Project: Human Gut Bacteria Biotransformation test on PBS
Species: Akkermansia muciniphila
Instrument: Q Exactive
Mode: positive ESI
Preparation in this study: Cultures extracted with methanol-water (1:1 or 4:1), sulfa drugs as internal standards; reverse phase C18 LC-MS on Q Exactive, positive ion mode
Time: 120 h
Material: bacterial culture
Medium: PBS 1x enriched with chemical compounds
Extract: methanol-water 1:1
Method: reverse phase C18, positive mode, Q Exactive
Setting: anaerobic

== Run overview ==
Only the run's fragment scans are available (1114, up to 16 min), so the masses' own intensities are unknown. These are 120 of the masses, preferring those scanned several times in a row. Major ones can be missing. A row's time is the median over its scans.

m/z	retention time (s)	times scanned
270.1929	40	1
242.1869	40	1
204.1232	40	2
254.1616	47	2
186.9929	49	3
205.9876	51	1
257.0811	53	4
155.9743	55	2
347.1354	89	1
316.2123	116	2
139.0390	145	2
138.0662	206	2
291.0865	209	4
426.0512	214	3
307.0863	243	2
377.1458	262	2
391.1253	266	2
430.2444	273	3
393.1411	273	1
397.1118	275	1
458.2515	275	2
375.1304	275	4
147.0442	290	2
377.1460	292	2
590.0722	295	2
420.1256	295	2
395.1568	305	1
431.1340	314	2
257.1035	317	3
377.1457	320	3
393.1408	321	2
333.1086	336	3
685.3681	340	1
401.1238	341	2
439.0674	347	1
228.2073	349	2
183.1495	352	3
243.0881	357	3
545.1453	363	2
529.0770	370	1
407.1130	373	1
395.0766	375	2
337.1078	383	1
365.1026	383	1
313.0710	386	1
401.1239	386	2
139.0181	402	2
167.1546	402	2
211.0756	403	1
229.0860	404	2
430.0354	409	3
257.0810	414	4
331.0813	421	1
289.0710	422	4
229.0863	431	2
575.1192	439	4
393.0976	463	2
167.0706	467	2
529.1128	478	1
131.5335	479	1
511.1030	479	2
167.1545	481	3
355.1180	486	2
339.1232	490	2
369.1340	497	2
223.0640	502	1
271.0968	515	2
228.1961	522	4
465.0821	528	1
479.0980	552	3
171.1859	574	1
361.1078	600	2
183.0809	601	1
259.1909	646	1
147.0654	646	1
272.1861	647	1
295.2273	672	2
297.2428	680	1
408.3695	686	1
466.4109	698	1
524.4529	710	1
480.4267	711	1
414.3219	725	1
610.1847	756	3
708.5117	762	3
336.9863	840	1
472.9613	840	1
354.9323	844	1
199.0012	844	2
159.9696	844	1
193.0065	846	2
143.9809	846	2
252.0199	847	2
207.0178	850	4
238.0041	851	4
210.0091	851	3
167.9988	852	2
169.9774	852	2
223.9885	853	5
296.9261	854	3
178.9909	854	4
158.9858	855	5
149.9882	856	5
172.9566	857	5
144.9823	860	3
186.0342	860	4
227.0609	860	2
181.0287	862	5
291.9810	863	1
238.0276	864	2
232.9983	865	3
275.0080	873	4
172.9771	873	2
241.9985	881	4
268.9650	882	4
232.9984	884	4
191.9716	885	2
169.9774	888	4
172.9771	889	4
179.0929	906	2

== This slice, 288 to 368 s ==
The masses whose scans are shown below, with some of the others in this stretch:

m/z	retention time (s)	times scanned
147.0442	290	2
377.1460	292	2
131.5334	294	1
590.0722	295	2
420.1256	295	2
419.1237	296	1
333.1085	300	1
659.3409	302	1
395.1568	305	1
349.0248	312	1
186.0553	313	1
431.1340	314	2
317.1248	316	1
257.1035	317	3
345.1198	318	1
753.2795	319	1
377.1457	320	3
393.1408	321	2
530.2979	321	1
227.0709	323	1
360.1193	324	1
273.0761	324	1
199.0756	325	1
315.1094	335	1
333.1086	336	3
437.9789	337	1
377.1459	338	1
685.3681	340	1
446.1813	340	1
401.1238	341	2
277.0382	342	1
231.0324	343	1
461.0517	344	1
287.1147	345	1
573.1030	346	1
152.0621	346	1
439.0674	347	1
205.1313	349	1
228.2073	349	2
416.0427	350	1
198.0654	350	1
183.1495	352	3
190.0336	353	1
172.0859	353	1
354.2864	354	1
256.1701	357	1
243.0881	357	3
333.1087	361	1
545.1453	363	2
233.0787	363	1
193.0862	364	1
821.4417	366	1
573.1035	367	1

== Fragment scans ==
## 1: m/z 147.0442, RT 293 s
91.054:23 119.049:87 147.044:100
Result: The ion is C9H7O2+. (p = 1.00).
Fragment ions:
- 147.044 C9H7O2+ (precursor)
- 119.049 C8H7O+
- 91.054 C7H7+

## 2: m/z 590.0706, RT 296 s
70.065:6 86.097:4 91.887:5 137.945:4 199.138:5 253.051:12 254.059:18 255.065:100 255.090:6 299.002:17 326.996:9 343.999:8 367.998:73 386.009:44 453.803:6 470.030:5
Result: Unassigned.

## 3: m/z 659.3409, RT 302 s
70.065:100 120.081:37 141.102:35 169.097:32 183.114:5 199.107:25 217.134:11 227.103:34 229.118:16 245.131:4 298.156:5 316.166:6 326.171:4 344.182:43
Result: The ion is C32H47N6O9+. (p = 1.00). Likely class: Carboxylic acids and derivatives.
Fragment ions:
- 344.182 C15H26N3O6+
- 326.171 C15H24N3O5+
- 316.166 C17H22N3O3+
- 298.156 C17H20N3O2+
- 229.118 C10H17N2O4+
- 227.103 C10H15N2O4+
- 217.134 C13H17N2O+
- 199.107 C9H15N2O3+
- 183.114 C9H15N2O2+
- 169.097 C8H13N2O2+
- 141.102 C7H13N2O+
- 120.081 C8H10N+
- 70.065 C4H8N+

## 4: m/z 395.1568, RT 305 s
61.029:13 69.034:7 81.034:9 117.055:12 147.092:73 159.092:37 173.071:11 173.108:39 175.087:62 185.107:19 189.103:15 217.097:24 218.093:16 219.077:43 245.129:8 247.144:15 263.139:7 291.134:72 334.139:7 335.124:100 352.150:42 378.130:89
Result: The ion is C17H23N4O7+. (p = 0.93).
Fragment ions:
- 378.130 C17H20N3O7+
- 352.150 C16H22N3O6+
- 335.124 C16H19N2O6+
- 334.139 C16H20N3O5+
- 291.134 C15H19N2O4+
- 263.139 C14H19N2O3+
- 247.144 C14H19N2O2+
- 245.129 C14H17N2O2+
- 219.077 C11H11N2O3+
- 218.093 C11H12N3O2+
- 217.097 C12H13N2O2+
- 189.103 C11H13N2O+
- 185.107 C12H13N2+
- 175.087 C10H11N2O+
- 173.108 C11H13N2+
- 173.071 C10H9N2O+
- 159.092 C10H11N2+
- 147.092 C9H11N2+
- 117.055 C5H9O3+
- 81.034 C5H5O+
- 69.034 C4H5O+
- 61.029 C2H5O2+

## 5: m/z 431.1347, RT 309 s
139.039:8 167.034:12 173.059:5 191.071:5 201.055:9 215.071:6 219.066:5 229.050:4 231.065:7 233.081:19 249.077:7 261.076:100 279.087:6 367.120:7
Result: The ion is C22H23O9+. (p = 0.99).
Fragment ions:
- 279.087 C14H15O6+
- 261.076 C14H13O5+
- 233.081 C13H13O4+
- 231.065 C13H11O4+
- 229.050 C13H9O4+
- 219.066 C12H11O4+
- 215.071 C13H11O3+
- 201.055 C12H9O3+
- 191.071 C11H11O3+
- 173.059 C11H9O2+
- 167.034 C8H7O4+
- 139.039 C7H7O3+

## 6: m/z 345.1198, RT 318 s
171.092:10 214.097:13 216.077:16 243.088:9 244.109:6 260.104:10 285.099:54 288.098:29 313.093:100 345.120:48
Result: Likely formula C16H16N4O5 ([M+H]+, ion C16H17N4O5+). (p = 0.96). Likely class: Pteridines and derivatives.
Fragment ions:
- 345.120 C16H17N4O5+ (precursor)
- 313.093 C15H13N4O4+
- 288.098 C14H14N3O4+
- 285.099 C14H13N4O3+
- 260.104 C13H14N3O3+
- 244.109 C13H14N3O2+
- 243.088 C12H11N4O2+
- 216.077 C11H10N3O2+
- 214.097 C12H12N3O+
- 171.092 C11H11N2+

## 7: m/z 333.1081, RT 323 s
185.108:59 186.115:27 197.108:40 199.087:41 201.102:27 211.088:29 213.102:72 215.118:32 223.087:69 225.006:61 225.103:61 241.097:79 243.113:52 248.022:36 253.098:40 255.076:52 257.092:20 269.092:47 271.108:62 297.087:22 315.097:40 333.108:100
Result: Likely formula C16H16N2O6 ([M+H]+, ion C16H17N2O6+). (p = 0.86).
Fragment ions:
- 333.108 C16H17N2O6+ (precursor)
- 315.097 C16H15N2O5+
- 297.087 C16H13N2O4+
- 271.108 C15H15N2O3+
- 269.092 C15H13N2O3+
- 257.092 C14H13N2O3+
- 255.076 C14H11N2O3+
- 253.098 C15H13N2O2+
- 243.113 C14H15N2O2+
- 241.097 C14H13N2O2+
- 225.103 C14H13N2O+
- 223.087 C14H11N2O+
- 215.118 C13H15N2O+
- 213.102 C13H13N2O+
- 211.088 C13H11N2O+
- 201.102 C12H13N2O+
- 199.087 C12H11N2O+
- 197.108 C13H13N2+
- 186.115 C12H14N2+•
- 185.108 C12H13N2+

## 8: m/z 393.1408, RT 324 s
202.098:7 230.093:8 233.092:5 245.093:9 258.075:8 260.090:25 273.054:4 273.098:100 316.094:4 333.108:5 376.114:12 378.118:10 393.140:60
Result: Likely formula C17H20N4O7 ([M+H]+, ion C17H21N4O7+). (p = 0.97). Likely class: Pteridines and derivatives.
Fragment ions:
- 393.140 C17H21N4O7+ (precursor)
- 376.114 C17H18N3O7+
- 333.108 C16H17N2O6+
- 316.094 C15H14N3O5+
- 273.098 C13H13N4O3+
- 260.090 C12H12N4O3+•
- 245.093 C13H13N2O3+
- 233.092 C12H13N2O3+
- 230.093 C12H12N3O2+
- 202.098 C11H12N3O+
Ranked candidates for C17H20N4O7 [M+H]+:
- 0.18 Cc1cc2nc3c(=O)[nH]c(=O)nc-3n(CC(O)C(O)C(O)CO)c2cc1CO
- 0.14 COc1cc2c(cc1C)nc1c(=O)[nH]c(=O)nc-1n2CC(O)C(O)C(O)CO
- 0.08 Cc1cc2n(CC(O)C(O)C(O)CO)c3[nH]c(=O)[nH]c(=O)c3nc-2c(=O)c1C
- 0.05 Cc1cc2c(cc1C)N(CC(O)C(O)C(O)CO)C1=NC(=O)[NH+]([O-])C(=O)C1=N2
- 0.55 not listed

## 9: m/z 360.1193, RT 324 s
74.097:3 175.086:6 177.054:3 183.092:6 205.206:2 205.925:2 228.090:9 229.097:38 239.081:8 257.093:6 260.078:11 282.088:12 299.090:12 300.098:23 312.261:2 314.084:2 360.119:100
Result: Ion formula probably C17H18N3O6+. (p = 0.59).
Fragment ions:
- 360.119 C17H18N3O6+ (precursor)
- 300.098 C15H14N3O4+
- 299.090 C15H13N3O4+•
- 282.088 C15H12N3O3+
- 260.078 C13H12N2O4+•
- 257.093 C14H13N2O3+
- 239.081 C14H11N2O2+
- 229.097 C13H13N2O2+
- 228.090 C13H12N2O2+•
- 183.092 C12H11N2+
- 177.054 C10H9O3+
- 175.086 C10H11N2O+

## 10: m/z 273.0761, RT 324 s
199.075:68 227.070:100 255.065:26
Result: Likely formula C15H12O5 ([M+H]+, ion C15H13O5+). (p = 1.00).
Fragment ions:
- 255.065 C15H11O4+
- 227.070 C14H11O3+
- 199.075 C13H11O2+
Ranked candidates for C15H12O5 [M+H]+:
- 0.48 Garbanzol, O=C1c2ccc(O)cc2OC(c2ccc(O)cc2)C1O
- 0.04 2,7,4'-trihydroxyisoflavanone, O=C1c2ccc(O)cc2OC(O)C1c1ccc(O)cc1
- 0.48 not listed

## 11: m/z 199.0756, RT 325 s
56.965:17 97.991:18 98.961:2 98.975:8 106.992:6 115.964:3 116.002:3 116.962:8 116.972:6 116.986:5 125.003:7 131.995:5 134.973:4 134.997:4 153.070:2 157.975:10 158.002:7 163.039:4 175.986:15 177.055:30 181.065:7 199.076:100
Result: Ion formula probably C13H11O2+. May be an in-source fragment.

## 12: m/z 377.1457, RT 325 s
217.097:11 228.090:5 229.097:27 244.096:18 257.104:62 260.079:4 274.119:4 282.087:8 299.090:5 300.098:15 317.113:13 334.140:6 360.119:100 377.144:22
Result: [M+H]+ of C17H20N4O6, probably Riboflavin, Cc1cc2nc3c(=O)[nH]c(=O)nc-3n(CC(O)C(O)C(O)CO)c2cc1C. (p = 0.83). Likely class: Pteridines and derivatives.
Fragment ions:
- 377.144 C17H21N4O6+ (precursor)
- 360.119 C17H18N3O6+
- 334.140 C16H20N3O5+
- 317.113 C16H17N2O5+
- 300.098 C15H14N3O4+
- 282.087 C15H12N3O3+
- 274.119 C14H16N3O3+
- 257.104 C13H13N4O2+
- 244.096 C12H12N4O2+•
- 229.097 C13H13N2O2+
- 217.097 C12H13N2O2+
Ranked candidates for C17H20N4O6 [M+H]+:
- 0.83 Riboflavin, Cc1cc2nc3c(=O)[nH]c(=O)nc-3n(CC(O)C(O)C(O)CO)c2cc1C
- 0.17 not listed

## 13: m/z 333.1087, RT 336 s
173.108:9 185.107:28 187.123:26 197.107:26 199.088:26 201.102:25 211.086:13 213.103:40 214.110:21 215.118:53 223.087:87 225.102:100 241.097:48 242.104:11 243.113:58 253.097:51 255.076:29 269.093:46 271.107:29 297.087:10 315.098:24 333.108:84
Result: Likely formula C16H16N2O6 ([M+H]+, ion C16H17N2O6+). (p = 0.88).
Fragment ions:
- 333.108 C16H17N2O6+ (precursor)
- 315.098 C16H15N2O5+
- 297.087 C16H13N2O4+
- 269.093 C15H13N2O3+
- 255.076 C14H11N2O3+
- 253.097 C15H13N2O2+
- 243.113 C14H15N2O2+
- 242.104 C14H14N2O2+•
- 241.097 C14H13N2O2+
- 225.102 C14H13N2O+
- 223.087 C14H11N2O+
- 215.118 C13H15N2O+
- 214.110 C13H14N2O+•
- 213.103 C13H13N2O+
- 211.086 C13H11N2O+
- 201.102 C12H13N2O+
- 197.107 C13H13N2+
- 187.123 C12H15N2+
- 185.107 C12H13N2+
- 173.108 C11H13N2+

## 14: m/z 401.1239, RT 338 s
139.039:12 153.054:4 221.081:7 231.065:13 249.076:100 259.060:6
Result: The ion is C21H21O8+. (p = 0.99).
Fragment ions:
- 259.060 C14H11O5+
- 249.076 C13H13O5+
- 231.065 C13H11O4+
- 221.081 C12H13O4+
- 153.054 C8H9O3+
- 139.039 C7H7O3+

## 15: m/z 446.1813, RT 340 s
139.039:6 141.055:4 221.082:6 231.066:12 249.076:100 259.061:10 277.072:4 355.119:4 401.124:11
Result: The ion is C23H28NO8+. (p = 0.97).
Fragment ions:
- 401.124 C21H21O8+
- 355.119 C20H19O6+
- 259.061 C14H11O5+
- 249.076 C13H13O5+
- 231.066 C13H11O4+
- 221.082 C12H13O4+
- 141.055 C7H9O3+
- 139.039 C7H7O3+

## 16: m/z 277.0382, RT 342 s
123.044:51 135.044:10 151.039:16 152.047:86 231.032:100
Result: Level 4: C10H12O7S | [M+H]+.
Fragment ions:
- 231.032 C9H11O5S+
- 152.047 C8H8O3+•
- 151.039 C8H7O3+
- 135.044 C8H7O2+
- 123.044 C7H7O2+

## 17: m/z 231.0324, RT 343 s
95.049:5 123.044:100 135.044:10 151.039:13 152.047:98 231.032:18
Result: Ion formula probably C9H11O5S+. (p = 0.70).
Fragment ions:
- 231.032 C9H11O5S+ (precursor)
- 152.047 C8H8O3+•
- 151.039 C8H7O3+
- 135.044 C8H7O2+
- 123.044 C7H7O2+
- 95.049 C6H7O+

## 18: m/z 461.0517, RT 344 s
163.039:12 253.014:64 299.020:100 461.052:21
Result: Formula candidates: C18H19Cl2N2O8+ 0.29.

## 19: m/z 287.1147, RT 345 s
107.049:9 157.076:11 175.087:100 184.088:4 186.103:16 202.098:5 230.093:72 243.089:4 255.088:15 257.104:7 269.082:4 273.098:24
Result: Likely formula C14H14N4O3 ([M+H]+, ion C14H15N4O3+). (p = 0.96). Likely class: Pteridines and derivatives.
Fragment ions:
- 273.098 C13H13N4O3+
- 257.104 C13H13N4O2+
- 255.088 C13H11N4O2+
- 243.089 C12H11N4O2+
- 230.093 C12H12N3O2+
- 202.098 C11H12N3O+
- 186.103 C11H12N3+
- 175.087 C10H11N2O+
- 157.076 C10H9N2+
- 107.049 C7H7O+
Ranked candidates for C14H14N4O3 [M+H]+:
- 0.32 10-(methoxymethyl)-7,8-dimethylbenzo[g]pteridine-2,4-dione, COCn1c2nc(=O)[nH]c(=O)c-2nc2cc(C)c(C)cc21
- 0.08 10-(2-hydroxyethyl)-7,8-dimethylbenzo[g]pteridine-2,4-dione, Cc1cc2nc3c(=O)[nH]c(=O)nc-3n(CCO)c2cc1C
- 0.04 COCn1c(=O)nc(O)c2nc3cc(C)c(C)cc3nc21 (in silico)
- 0.03 Cc1cc2c(cc1C)[n+]([O-])c1c(=O)n(C)c(=O)nc-1n2C
- 0.53 not listed

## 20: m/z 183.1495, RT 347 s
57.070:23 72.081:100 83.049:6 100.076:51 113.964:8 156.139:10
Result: The ion is C10H19N2O+. (p = 1.00).
Fragment ions:
- 156.139 C9H18NO+
- 100.076 C5H10NO+
- 83.049 C5H7O+
- 72.081 C4H10N+
- 57.070 C4H9+

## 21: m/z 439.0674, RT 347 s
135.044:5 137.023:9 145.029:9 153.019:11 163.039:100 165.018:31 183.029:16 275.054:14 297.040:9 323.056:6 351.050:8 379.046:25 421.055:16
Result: Likely formula C22H14O10 ([M+H]+, ion C22H15O10+). (p = 0.78).
Fragment ions:
- 421.055 C22H13O9+
- 379.046 C20H11O8+
- 351.050 C19H11O7+
- 323.056 C18H11O6+
- 297.040 C16H9O6+
- 275.054 C14H11O6+
- 183.029 C8H7O5+
- 165.018 C8H5O4+
- 163.039 C9H7O3+
- 153.019 C7H5O4+
- 145.029 C9H5O2+
- 137.023 C7H5O3+
- 135.044 C8H7O2+

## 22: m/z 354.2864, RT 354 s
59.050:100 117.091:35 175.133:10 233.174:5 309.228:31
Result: Likely formula C17H36O6 ([M+NH4]+, ion C17H40NO6+). (p = 0.97). Likely class: Organooxygen compounds.
Fragment ions:
- 309.228 C15H33O6+
- 175.133 C9H19O3+
- 117.091 C6H13O2+
- 59.050 C3H7O+
Ranked candidates for C17H36O6 [M+NH4]+:
- 0.46 CCOCC(C)OCC(C)OCC(C)OCC(C)OCC(C)O
- 0.29 CCOC(C)COC(C)COC(C)COC(C)COC(C)CO
- 0.25 not listed

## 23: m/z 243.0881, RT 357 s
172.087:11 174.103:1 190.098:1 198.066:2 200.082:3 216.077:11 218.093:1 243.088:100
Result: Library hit: lumichrome; C12H10N4O2; [M+H]+; Cc1cc2nc3nc(O)nc(O)c3nc2cc1C. Compound class: Organoheterocyclic compounds > Pteridines and derivatives.
Fragment ions:
- 243.088 C12H11N4O2+ (precursor)
- 216.077 C11H10N3O2+
- 200.082 C11H10N3O+
- 198.066 C11H8N3O+
- 172.087 C10H10N3+

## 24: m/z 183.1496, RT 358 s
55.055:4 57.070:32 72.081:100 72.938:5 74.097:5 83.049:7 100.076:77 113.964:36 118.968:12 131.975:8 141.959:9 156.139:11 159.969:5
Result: The ion is C10H19N2O+. (p = 1.00).
Fragment ions:
- 156.139 C9H18NO+
- 100.076 C5H10NO+
- 83.049 C5H7O+
- 74.097 C4H12N+
- 72.081 C4H10N+
- 57.070 C4H9+
- 55.055 C4H7+

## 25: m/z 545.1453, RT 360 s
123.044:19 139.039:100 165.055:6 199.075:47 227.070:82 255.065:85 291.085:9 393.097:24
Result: The ion is C30H25O10+. (p = 0.97). Likely class: Flavonoids.
Fragment ions:
- 393.097 C22H17O7+
- 255.065 C15H11O4+
- 227.070 C14H11O3+
- 199.075 C13H11O2+
- 165.055 C9H9O3+
- 139.039 C7H7O3+
- 123.044 C7H7O2+

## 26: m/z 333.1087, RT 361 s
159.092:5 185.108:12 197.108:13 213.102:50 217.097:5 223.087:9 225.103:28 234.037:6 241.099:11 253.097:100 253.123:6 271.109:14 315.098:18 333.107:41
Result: Ion formula probably C16H17N2O6+. (p = 0.83).
Fragment ions:
- 333.107 C16H17N2O6+ (precursor)
- 315.098 C16H15N2O5+
- 271.109 C15H15N2O3+
- 253.097 C15H13N2O2+
- 225.103 C14H13N2O+
- 223.087 C14H11N2O+
- 217.097 C12H13N2O2+
- 213.102 C13H13N2O+
- 197.108 C13H13N2+
- 185.108 C12H13N2+
- 159.092 C10H11N2+
Ranked candidates for C16H16N2O6 [M+H]+:
- 0.13 COC(=O)C1=C(C)NC(C)=C(C(=O)O)C1c1ccccc1[N+](=O)[O-]
- 0.13 Nc1ccc(-c2ccc(N)c(C(O)C(=O)O)c2)cc1C(O)C(=O)O
- 0.74 not listed

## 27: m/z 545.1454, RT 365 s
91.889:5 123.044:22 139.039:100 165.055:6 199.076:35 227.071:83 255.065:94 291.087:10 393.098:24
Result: The ion is C30H25O10+. (p = 0.97). Likely class: Flavonoids.
Fragment ions:
- 393.098 C22H17O7+
- 291.087 C15H15O6+
- 255.065 C15H11O4+
- 227.071 C14H11O3+
- 199.076 C13H11O2+
- 165.055 C9H9O3+
- 139.039 C7H7O3+
- 123.044 C7H7O2+

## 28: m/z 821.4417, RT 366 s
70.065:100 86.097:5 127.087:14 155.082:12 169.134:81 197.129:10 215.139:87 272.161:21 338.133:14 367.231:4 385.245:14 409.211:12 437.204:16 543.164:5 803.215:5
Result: Likely formula C38H60N8O12 ([M+H]+, ion C38H61N8O12+). (p = 0.97). Likely class: Polypeptides.
Fragment ions:
- 409.211 C20H25N8O2+
- 367.231 C13H31N6O6+
- 215.139 C10H19N2O3+
- 197.129 C10H17N2O2+
- 169.134 C9H17N2O+
- 155.082 C7H11N2O2+
- 127.087 C6H11N2O+
- 86.097 C5H12N+
- 70.065 C4H8N+
Ranked candidates for C38H60N8O12 [M+H]+:
- 0.19 CC(C)CC(NC(=O)C(NC(=O)C1CCCN1C(=O)C(CCC(=O)O)NC(=O)C1CCC(=O)N1)C(C)C)C(=O)NCC(=O)N1CCCC1C(=O)NC(C(=O)O)C(C)C (in silico)
- 0.81 not listed

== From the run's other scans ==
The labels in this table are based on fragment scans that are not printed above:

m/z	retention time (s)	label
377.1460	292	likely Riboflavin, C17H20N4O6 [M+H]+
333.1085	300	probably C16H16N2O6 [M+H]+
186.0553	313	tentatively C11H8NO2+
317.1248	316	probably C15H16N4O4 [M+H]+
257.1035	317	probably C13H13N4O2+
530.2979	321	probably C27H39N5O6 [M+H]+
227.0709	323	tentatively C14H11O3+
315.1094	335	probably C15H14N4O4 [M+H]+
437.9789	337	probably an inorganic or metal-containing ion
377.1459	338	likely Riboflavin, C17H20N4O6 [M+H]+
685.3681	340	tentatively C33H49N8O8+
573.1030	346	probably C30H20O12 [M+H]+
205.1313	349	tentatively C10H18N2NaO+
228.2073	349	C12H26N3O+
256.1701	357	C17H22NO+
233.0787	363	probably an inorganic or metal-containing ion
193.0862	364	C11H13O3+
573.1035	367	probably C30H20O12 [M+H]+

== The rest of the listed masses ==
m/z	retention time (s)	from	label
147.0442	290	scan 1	C9H7O2+
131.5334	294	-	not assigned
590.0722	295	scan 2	not assigned
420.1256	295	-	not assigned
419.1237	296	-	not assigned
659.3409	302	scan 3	C32H47N6O9+
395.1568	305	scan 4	C17H23N4O7+
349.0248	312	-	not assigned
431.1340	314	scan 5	C22H23O9+
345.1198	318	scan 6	probably C16H16N4O5 [M+H]+
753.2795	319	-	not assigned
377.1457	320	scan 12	likely Riboflavin, C17H20N4O6 [M+H]+
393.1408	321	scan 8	probably C17H20N4O7 [M+H]+
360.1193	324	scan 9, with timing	probably [M+H-NH3]+ of the molecule that gives 377.1457 (likely Riboflavin)
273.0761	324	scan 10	probably C15H12O5 [M+H]+
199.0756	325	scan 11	tentatively C13H11O2+
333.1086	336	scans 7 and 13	probably C16H16N2O6 [M+H]+
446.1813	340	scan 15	C23H28NO8+
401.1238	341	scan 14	C21H21O8+
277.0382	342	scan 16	probably C10H12O7S [M+H]+
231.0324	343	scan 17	tentatively C9H11O5S+
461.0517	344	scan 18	not assigned
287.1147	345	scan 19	probably C14H14N4O3 [M+H]+
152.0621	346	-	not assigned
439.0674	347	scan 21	probably C22H14O10 [M+H]+
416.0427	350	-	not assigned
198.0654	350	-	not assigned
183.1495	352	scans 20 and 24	C10H19N2O+
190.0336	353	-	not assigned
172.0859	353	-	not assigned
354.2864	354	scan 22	probably C17H36O6 [M+NH4]+
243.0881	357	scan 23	putatively lumichrome, C12H10N4O2 [M+H]+
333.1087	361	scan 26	tentatively C16H17N2O6+
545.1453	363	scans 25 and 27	C30H25O10+
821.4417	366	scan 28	probably C38H60N8O12 [M+H]+

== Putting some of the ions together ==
- At 320 s, 2 masses probably come from one molecule, likely Riboflavin (C17H20N4O6): 377.1457 [M+H]+ and 360.1193 [M+H-NH3]+.